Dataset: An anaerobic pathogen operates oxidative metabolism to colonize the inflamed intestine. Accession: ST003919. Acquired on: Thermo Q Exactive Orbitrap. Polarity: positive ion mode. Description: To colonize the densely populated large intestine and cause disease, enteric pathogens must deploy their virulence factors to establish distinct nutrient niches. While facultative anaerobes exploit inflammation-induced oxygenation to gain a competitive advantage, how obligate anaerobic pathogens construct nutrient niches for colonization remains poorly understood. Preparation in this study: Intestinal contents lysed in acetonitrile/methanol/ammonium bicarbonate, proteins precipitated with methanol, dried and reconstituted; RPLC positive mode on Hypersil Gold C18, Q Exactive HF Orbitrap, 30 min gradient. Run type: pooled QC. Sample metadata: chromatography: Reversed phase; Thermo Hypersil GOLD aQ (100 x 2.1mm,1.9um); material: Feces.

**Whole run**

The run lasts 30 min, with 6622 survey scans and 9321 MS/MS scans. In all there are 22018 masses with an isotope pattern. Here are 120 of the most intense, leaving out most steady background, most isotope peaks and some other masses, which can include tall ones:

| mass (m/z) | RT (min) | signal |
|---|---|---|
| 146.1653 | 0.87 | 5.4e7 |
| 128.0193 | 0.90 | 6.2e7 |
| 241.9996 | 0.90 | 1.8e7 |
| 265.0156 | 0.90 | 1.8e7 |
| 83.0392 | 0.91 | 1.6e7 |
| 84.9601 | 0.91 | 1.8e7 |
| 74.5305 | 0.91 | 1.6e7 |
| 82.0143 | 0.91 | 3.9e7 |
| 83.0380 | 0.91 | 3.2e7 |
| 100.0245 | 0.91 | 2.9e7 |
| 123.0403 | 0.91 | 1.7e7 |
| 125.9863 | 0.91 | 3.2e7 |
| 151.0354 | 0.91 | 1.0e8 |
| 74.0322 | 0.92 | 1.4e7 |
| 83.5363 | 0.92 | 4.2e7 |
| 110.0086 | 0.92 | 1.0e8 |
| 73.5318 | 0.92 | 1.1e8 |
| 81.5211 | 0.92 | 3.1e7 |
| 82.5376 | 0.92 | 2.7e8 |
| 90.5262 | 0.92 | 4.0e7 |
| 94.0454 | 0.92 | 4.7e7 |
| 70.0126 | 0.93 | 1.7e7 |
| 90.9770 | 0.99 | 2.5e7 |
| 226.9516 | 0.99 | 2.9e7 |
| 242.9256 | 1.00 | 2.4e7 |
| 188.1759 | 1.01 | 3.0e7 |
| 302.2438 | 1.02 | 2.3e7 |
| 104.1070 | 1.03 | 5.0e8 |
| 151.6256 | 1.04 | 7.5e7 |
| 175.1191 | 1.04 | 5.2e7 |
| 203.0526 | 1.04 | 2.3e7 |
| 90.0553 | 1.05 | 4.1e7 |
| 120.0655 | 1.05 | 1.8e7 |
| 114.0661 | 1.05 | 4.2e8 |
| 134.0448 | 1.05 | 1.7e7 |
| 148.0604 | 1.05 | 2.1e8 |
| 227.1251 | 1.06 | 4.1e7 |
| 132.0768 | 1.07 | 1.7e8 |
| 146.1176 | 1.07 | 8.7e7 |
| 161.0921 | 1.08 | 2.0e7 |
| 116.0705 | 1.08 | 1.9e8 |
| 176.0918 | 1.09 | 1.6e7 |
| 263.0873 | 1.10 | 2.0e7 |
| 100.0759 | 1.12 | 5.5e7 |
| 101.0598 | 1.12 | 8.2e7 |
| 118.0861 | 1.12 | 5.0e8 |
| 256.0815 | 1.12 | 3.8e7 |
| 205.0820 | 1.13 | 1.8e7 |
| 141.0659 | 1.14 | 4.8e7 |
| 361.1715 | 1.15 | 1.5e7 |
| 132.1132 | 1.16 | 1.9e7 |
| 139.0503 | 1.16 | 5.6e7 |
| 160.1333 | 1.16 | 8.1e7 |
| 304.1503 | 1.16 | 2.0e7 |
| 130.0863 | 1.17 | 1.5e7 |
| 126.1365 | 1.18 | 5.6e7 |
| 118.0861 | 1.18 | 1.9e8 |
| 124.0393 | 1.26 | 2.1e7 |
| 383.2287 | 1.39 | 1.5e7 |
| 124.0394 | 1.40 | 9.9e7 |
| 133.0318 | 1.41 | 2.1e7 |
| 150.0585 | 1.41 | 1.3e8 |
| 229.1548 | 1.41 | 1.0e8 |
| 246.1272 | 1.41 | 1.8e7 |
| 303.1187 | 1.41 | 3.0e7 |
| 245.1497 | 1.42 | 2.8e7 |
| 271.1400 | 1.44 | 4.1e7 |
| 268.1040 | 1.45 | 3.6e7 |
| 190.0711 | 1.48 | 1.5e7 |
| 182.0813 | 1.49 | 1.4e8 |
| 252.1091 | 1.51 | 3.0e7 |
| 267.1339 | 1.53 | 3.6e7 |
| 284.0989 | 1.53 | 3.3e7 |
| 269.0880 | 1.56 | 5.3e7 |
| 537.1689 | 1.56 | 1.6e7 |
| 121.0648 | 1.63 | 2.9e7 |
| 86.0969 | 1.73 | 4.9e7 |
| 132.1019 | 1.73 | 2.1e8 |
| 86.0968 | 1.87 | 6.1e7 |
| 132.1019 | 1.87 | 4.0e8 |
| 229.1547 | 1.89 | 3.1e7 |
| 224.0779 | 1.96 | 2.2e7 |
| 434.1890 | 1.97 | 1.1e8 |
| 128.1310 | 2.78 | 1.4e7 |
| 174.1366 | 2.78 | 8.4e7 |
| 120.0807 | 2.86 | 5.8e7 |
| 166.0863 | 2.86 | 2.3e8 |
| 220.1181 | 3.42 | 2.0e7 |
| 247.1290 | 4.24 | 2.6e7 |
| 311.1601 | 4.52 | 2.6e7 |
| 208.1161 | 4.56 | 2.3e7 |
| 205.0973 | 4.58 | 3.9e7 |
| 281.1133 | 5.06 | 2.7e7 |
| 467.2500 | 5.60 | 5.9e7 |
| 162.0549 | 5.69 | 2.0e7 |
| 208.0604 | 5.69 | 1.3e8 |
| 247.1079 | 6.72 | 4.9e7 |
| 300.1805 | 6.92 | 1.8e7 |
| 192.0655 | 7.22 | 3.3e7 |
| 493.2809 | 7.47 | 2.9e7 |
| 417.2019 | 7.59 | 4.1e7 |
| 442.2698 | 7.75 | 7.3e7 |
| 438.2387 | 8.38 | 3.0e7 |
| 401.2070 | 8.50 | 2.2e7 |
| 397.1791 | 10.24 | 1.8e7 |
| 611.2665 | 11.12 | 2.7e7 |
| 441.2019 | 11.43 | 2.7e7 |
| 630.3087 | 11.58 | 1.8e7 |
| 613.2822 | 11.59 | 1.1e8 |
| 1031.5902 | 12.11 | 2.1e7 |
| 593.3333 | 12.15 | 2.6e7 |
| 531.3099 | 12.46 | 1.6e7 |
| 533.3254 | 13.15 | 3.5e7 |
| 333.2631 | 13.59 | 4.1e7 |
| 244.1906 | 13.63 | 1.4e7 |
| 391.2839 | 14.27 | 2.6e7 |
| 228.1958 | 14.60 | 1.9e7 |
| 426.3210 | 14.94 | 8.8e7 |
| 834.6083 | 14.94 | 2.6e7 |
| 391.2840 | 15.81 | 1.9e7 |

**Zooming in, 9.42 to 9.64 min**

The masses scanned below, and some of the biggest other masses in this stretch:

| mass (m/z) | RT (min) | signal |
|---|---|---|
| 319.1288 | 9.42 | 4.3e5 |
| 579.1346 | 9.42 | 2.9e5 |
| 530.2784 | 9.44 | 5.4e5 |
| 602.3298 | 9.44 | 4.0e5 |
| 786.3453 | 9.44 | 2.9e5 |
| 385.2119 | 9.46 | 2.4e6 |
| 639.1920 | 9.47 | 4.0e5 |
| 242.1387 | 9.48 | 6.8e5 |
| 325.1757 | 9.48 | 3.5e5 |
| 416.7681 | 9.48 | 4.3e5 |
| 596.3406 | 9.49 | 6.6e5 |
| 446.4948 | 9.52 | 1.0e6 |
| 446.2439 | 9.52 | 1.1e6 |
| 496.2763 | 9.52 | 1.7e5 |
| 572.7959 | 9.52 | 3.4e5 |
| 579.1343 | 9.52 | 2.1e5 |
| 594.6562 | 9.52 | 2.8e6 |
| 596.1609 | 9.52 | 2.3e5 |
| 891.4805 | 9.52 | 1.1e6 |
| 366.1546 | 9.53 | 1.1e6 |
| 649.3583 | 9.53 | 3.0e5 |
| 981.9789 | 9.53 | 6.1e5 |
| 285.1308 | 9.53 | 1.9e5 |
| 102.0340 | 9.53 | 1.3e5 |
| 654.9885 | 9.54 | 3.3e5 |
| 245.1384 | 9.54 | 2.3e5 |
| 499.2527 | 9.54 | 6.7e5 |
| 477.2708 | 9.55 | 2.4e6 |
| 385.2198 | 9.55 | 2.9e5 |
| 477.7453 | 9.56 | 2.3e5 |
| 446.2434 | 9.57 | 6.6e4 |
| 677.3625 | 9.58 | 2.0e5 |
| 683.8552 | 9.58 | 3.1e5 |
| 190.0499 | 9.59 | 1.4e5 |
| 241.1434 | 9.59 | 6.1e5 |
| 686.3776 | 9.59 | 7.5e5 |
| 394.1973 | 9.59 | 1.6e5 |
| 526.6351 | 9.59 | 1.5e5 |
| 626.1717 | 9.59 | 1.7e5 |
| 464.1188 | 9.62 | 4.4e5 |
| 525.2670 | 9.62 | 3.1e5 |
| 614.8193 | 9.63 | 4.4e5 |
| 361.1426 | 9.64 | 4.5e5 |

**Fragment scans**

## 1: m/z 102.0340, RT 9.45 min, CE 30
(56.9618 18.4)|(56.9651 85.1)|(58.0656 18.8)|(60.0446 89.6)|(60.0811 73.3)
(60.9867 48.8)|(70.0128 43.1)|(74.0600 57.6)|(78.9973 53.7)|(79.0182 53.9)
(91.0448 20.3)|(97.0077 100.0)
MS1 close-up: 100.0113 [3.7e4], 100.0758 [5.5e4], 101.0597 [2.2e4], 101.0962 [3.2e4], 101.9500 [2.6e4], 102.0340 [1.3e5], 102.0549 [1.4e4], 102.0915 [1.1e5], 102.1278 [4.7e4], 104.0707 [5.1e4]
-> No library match. Formula: undetermined. The spectrum may be mixed.

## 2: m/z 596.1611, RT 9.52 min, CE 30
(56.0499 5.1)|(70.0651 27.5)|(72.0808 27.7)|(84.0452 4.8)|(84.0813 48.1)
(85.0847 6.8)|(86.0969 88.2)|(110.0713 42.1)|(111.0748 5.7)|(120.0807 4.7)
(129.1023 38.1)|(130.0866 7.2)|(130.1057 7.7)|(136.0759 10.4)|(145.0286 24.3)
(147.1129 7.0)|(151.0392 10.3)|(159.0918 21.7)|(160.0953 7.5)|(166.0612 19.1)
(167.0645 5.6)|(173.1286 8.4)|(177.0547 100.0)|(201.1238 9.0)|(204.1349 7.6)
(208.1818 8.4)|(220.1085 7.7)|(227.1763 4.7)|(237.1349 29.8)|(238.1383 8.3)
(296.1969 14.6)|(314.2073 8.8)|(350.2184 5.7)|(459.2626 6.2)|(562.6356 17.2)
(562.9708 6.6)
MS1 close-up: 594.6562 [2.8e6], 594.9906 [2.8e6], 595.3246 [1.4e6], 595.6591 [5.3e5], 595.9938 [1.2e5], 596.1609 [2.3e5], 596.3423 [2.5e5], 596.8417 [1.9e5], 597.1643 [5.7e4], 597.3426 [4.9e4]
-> Ion formula probably C26H30NO15+. The spectrum may be mixed.
Annotated peaks:
- 145.0286 C9H5O2+
- 151.0392 C8H7O3+
- 177.0547 C10H9O3+

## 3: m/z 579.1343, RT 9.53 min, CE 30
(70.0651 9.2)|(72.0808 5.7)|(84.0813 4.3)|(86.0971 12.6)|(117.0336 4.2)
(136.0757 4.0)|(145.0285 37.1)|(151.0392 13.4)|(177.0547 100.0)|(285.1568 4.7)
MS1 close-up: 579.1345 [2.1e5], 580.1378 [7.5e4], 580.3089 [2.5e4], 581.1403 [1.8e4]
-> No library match. Formula: undetermined. Small ions: 72.0808 C4H10N+, 70.0651 C4H8N+.

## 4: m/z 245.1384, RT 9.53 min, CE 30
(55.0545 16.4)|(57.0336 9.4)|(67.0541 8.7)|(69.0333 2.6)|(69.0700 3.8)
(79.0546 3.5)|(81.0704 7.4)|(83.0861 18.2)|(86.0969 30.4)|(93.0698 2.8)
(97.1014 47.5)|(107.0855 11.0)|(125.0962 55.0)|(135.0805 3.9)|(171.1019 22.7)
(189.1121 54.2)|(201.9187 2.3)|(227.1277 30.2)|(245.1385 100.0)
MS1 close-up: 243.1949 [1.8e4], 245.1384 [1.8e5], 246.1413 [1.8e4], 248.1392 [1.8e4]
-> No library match. Formula: undetermined. Neutral losses: H2O to 227.1277, C6H10O5 to 83.0861. Small ions: 171.1019 C9H15O3+, 125.0962 C8H13O+, 107.0855 C8H11+, 97.1014 C7H13+, 93.0698 C7H9+, 86.0969 C5H12N+, 83.0861 C6H11+, 81.0704 C6H9+, 79.0546 C6H7+, 69.0700 C5H9+, 67.0541 C5H7+, 57.0336 C3H5O+, 55.0545 C4H7+. Often a marker: 86.0969 (leucine or isoleucine immonium); isomers are possible.

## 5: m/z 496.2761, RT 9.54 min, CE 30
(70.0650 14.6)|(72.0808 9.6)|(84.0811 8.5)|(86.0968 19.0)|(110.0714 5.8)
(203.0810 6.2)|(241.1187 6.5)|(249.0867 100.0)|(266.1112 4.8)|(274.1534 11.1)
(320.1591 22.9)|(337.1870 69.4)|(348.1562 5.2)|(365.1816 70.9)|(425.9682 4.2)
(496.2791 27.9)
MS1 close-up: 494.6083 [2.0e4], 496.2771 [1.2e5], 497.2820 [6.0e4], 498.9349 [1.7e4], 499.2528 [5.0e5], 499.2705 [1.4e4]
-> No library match. Tentative formulas, best first: C23H38N5O7+ 0.10. Small ions: 110.0714 C5H8N3+, 86.0968 C5H12N+, 84.0811 C5H10N+, 72.0808 C4H10N+, 70.0650 C4H8N+. Often a marker: 86.0968 (leucine or isoleucine immonium); isomers are possible.

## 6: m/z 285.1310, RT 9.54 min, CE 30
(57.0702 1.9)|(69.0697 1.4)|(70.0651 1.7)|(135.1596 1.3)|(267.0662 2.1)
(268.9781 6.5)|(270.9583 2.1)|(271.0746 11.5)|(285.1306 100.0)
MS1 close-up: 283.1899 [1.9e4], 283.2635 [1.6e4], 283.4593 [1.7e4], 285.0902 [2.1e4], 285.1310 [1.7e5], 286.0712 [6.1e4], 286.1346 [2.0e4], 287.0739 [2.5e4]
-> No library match. Formula: undetermined. Small ions: 70.0651 C4H8N+, 69.0697 C5H9+, 57.0702 C4H9+. Often a marker: 70.0651 (proline immonium); isomers are possible.

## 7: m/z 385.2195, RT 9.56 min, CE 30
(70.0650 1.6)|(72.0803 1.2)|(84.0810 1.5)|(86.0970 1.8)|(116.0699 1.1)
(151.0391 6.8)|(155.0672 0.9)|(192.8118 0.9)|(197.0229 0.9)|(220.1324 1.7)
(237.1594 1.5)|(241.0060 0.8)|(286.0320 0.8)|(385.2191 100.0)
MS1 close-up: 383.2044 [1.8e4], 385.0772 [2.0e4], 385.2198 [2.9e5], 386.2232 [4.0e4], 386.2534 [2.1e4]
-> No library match. Formula: undetermined. Small ions: 86.0970 C5H12N+, 84.0810 C5H10N+, 72.0803 C4H10N+, 70.0650 C4H8N+. Often a marker: 86.0970 (leucine or isoleucine immonium), 84.0810 (lysine or pipecolate immonium), 70.0650 (proline immonium); isomers are possible.

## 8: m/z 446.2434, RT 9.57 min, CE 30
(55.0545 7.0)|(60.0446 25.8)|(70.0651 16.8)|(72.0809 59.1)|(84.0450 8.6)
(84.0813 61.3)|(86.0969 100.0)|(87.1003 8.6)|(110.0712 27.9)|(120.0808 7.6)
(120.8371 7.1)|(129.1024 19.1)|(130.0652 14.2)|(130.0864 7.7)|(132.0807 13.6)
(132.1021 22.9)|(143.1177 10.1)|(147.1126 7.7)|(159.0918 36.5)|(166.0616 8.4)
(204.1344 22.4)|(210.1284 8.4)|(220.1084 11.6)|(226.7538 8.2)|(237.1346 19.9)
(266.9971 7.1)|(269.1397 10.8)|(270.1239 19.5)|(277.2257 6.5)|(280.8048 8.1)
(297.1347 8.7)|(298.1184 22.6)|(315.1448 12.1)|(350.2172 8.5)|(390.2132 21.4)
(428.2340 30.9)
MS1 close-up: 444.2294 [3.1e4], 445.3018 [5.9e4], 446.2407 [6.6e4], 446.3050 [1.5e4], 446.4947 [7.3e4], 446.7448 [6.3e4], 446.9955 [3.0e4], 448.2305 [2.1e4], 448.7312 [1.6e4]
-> Ion formula probably C19H36N5O5S+. This spectrum alone may not be enough to confirm it. The spectrum may be mixed.
Annotated peaks:
- 55.0545 C4H7+
- 60.0446 C2H6NO+
- 70.0651 C4H8N+
- 72.0809 C4H10N+
- 84.0450 C4H6NO+
- 84.0813 C5H10N+
- 86.0969 C5H12N+
- 110.0712 C5H8N3+
- 120.0808 C8H10N+
- 129.1024 C6H13N2O+
- 130.0652 C9H8N+
- 130.0864 C6H12NO2+
- 132.0807 C9H10N+
- 132.1021 C6H14NO2+
- 143.1177 C7H15N2O+
- 147.1126 C6H15N2O2+
- 159.0918 C10H11N2+
- 166.0616 C7H8N3O2+
- 204.1344 C8H18N3O3+
- 210.1284 C15H16N+
- 220.1084 C11H14N3O2+
- 237.1346 C11H17N4O2+
- 270.1239 C7H20N5O4S+ (C12H16O lost)
- 298.1184 C8H20N5O5S+ (C11H16 lost)
- 428.2340 C19H34N5O4S+ (H2O lost)

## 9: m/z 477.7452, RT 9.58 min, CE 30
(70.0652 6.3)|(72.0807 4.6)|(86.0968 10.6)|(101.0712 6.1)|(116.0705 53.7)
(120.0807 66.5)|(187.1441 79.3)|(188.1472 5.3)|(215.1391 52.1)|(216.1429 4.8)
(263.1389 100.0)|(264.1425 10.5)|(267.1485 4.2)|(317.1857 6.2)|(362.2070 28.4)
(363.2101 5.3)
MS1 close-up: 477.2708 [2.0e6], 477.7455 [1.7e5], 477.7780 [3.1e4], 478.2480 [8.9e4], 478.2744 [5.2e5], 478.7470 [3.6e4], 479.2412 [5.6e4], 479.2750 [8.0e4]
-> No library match. Formula: undetermined. Small ions: 120.0807 C8H10N+, 116.0705 C5H10NO2+, 101.0712 C4H9N2O+, 86.0968 C5H12N+, 70.0652 C4H8N+. Often a marker: 120.0807 (phenylalanine immonium); isomers are possible. The spectrum may be mixed.

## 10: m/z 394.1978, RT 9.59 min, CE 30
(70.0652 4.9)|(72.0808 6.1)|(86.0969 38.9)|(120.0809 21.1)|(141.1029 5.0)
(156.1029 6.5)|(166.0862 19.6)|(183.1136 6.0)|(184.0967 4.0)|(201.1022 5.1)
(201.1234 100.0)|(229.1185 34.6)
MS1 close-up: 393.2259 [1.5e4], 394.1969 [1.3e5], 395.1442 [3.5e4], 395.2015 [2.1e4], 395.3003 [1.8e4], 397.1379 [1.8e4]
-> Tentatively Asp-Ile-Phe, CCC(C)C(NC(=O)C(N)CC(=O)O)C(=O)NC(Cc1ccccc1)C(=O)O or a related isomer (C19H27N3O6, [M+H]+).
Annotated peaks:
- 70.0652 C4H8N+
- 72.0808 C4H10N+
- 86.0969 C5H12N+
- 120.0809 C8H10N+
- 141.1029 C7H13N2O+
- 156.1029 C8H14NO2+
- 166.0862 C9H12NO2+
- 183.1136 C9H15N2O2+
- 184.0967 C9H14NO3+
- 201.1022 C12H13N2O+ (C7H15NO5 lost)
- 201.1234 C9H17N2O3+ (C10H11NO3 lost)
- 229.1185 C10H17N2O4+ (C9H11NO2 lost)

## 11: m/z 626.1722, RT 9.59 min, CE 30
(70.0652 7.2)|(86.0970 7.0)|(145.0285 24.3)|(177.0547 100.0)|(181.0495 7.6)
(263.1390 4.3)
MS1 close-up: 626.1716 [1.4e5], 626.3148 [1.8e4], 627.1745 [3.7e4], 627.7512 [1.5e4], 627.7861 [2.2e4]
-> Ion C27H32NO16+, likely [M+NH4]+ of C27H28O16; structure open.
Annotated peaks:
- 145.0285 C9H5O2+
- 177.0547 C10H9O3+
- 181.0495 C9H9O4+

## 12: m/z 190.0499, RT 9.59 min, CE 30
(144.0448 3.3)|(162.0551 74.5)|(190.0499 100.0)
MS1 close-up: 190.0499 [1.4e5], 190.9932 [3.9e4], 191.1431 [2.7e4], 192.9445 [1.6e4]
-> Ion C10H8NO3+, likely [M+H]+ of C10H7NO3; structure open.
Annotated peaks:
- 144.0448 C9H6NO+ (CH2O2 lost)
- 162.0551 C9H8NO2+ (CO lost)
- 190.0499 C10H8NO3+ precursor
Ranked candidates for C10H7NO3 [M+H]+:
- 30% Kynurenic acid, O=C(O)c1cc(=O)c2ccccc2[nH]1
- 9% 8-hydroxy-2-quinolinecarboxylic acid, O=C(O)c1ccc2cccc(O)c2n1
- 3% (8-hydroxyquinolin-2-yl) formate, O=COc1ccc2cccc(O)c2n1
- 58% something else

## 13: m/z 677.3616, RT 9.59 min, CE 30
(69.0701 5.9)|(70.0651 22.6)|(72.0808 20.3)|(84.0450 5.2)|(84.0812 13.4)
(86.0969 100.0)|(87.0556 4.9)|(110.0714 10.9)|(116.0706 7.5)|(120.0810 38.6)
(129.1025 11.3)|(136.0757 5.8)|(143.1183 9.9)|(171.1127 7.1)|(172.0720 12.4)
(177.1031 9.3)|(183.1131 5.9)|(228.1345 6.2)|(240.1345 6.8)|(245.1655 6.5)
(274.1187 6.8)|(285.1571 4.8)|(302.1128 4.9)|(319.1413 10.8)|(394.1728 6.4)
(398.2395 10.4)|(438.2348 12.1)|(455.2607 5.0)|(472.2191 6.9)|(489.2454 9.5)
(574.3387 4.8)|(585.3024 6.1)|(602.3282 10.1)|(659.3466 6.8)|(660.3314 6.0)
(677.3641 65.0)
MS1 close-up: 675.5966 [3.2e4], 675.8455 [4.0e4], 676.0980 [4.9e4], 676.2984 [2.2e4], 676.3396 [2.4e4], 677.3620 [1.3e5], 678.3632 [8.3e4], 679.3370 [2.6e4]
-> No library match. Tentative formulas, best first: C30H53N4O13+ 0.16. Small ions: 172.0720 C6H10N3O3+, 171.1127 C8H15N2O2+, 143.1183 C7H15N2O+, 136.0757 C8H10NO+, 129.1025 C6H13N2O+, 120.0810 C8H10N+, 116.0706 C5H10NO2+, 110.0714 C5H8N3+, 86.0969 C5H12N+, 84.0812 C5H10N+, 72.0808 C4H10N+, 70.0651 C4H8N+, 69.0701 C5H9+. Often a marker: 120.0810 (phenylalanine immonium), 86.0969 (leucine or isoleucine immonium), 70.0651 (proline immonium); isomers are possible.

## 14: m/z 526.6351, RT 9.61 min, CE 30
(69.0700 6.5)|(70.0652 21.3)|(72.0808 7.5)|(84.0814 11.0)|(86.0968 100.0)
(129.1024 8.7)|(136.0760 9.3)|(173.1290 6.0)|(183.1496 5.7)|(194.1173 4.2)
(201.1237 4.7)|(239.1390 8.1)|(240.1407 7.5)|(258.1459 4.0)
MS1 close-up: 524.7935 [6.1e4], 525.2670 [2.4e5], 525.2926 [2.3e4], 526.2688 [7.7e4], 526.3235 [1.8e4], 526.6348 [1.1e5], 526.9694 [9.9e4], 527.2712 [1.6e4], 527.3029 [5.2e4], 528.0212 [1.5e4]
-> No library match. Formula: undetermined. Small ions: 173.1290 C8H17N2O2+, 136.0760 C8H10NO+, 129.1024 C6H13N2O+, 86.0968 C5H12N+, 72.0808 C4H10N+, 70.0652 C4H8N+, 69.0700 C5H9+. Often a marker: 86.0968 (leucine or isoleucine immonium), 70.0652 (proline immonium); isomers are possible. The spectrum may be mixed.

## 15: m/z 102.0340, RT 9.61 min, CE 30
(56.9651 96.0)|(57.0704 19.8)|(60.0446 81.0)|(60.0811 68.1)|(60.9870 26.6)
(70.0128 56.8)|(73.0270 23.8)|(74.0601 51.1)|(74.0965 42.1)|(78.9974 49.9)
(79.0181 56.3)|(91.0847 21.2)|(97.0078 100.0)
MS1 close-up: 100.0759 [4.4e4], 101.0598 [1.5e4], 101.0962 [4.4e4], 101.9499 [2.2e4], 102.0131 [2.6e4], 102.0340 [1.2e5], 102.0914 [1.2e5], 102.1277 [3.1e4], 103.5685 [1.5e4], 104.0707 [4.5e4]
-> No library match. Formula: undetermined. The spectrum may be mixed.

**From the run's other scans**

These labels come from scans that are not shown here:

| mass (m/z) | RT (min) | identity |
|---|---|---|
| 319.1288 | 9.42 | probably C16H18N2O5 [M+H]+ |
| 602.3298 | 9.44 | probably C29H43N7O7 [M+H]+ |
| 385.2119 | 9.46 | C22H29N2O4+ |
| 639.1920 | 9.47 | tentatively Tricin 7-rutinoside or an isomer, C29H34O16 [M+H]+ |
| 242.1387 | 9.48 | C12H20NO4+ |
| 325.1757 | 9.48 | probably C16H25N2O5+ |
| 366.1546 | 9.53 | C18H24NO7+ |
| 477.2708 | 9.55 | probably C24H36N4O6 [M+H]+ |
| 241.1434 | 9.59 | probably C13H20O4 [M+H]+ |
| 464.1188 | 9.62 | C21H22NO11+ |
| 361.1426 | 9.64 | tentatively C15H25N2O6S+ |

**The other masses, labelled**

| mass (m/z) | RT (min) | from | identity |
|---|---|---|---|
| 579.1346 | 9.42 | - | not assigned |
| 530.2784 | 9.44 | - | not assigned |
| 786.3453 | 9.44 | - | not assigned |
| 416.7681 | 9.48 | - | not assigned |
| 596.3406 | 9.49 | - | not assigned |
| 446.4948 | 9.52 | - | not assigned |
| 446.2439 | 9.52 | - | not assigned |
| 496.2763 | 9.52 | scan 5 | not assigned |
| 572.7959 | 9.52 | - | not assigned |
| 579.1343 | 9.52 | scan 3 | not assigned |
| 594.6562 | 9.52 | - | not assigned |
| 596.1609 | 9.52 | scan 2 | tentatively C26H30NO15+ (the spectrum may be mixed) |
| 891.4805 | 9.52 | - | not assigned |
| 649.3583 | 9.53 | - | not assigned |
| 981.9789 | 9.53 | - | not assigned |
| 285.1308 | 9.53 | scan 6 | not assigned |
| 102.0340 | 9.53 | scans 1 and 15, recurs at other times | not assigned (perhaps background, or a peak's tail) |
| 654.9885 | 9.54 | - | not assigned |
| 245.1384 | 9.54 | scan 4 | not assigned |
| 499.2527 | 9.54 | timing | probably [M+Na]+ of the molecule that gives 477.2708 (C24H36N4O6) |
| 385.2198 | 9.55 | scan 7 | not assigned |
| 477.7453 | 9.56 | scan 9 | not assigned |
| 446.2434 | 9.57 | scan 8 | tentatively C19H36N5O5S+ (the spectrum may be mixed) |
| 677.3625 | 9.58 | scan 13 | not assigned |
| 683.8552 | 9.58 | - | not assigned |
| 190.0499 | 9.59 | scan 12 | probably C10H7NO3 [M+H]+ |
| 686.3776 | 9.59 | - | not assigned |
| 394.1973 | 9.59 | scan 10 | tentatively Asp-Ile-Phe or an isomer, C19H27N3O6 [M+H]+ |
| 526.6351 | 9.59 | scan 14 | not assigned |
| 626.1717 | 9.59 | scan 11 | probably C27H28O16 [M+NH4]+ |
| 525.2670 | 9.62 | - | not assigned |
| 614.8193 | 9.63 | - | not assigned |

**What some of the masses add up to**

- At 9.55 min, 2 masses probably come from one molecule, C24H36N4O6: 477.2708 [M+H]+ and 499.2527 [M+Na]+.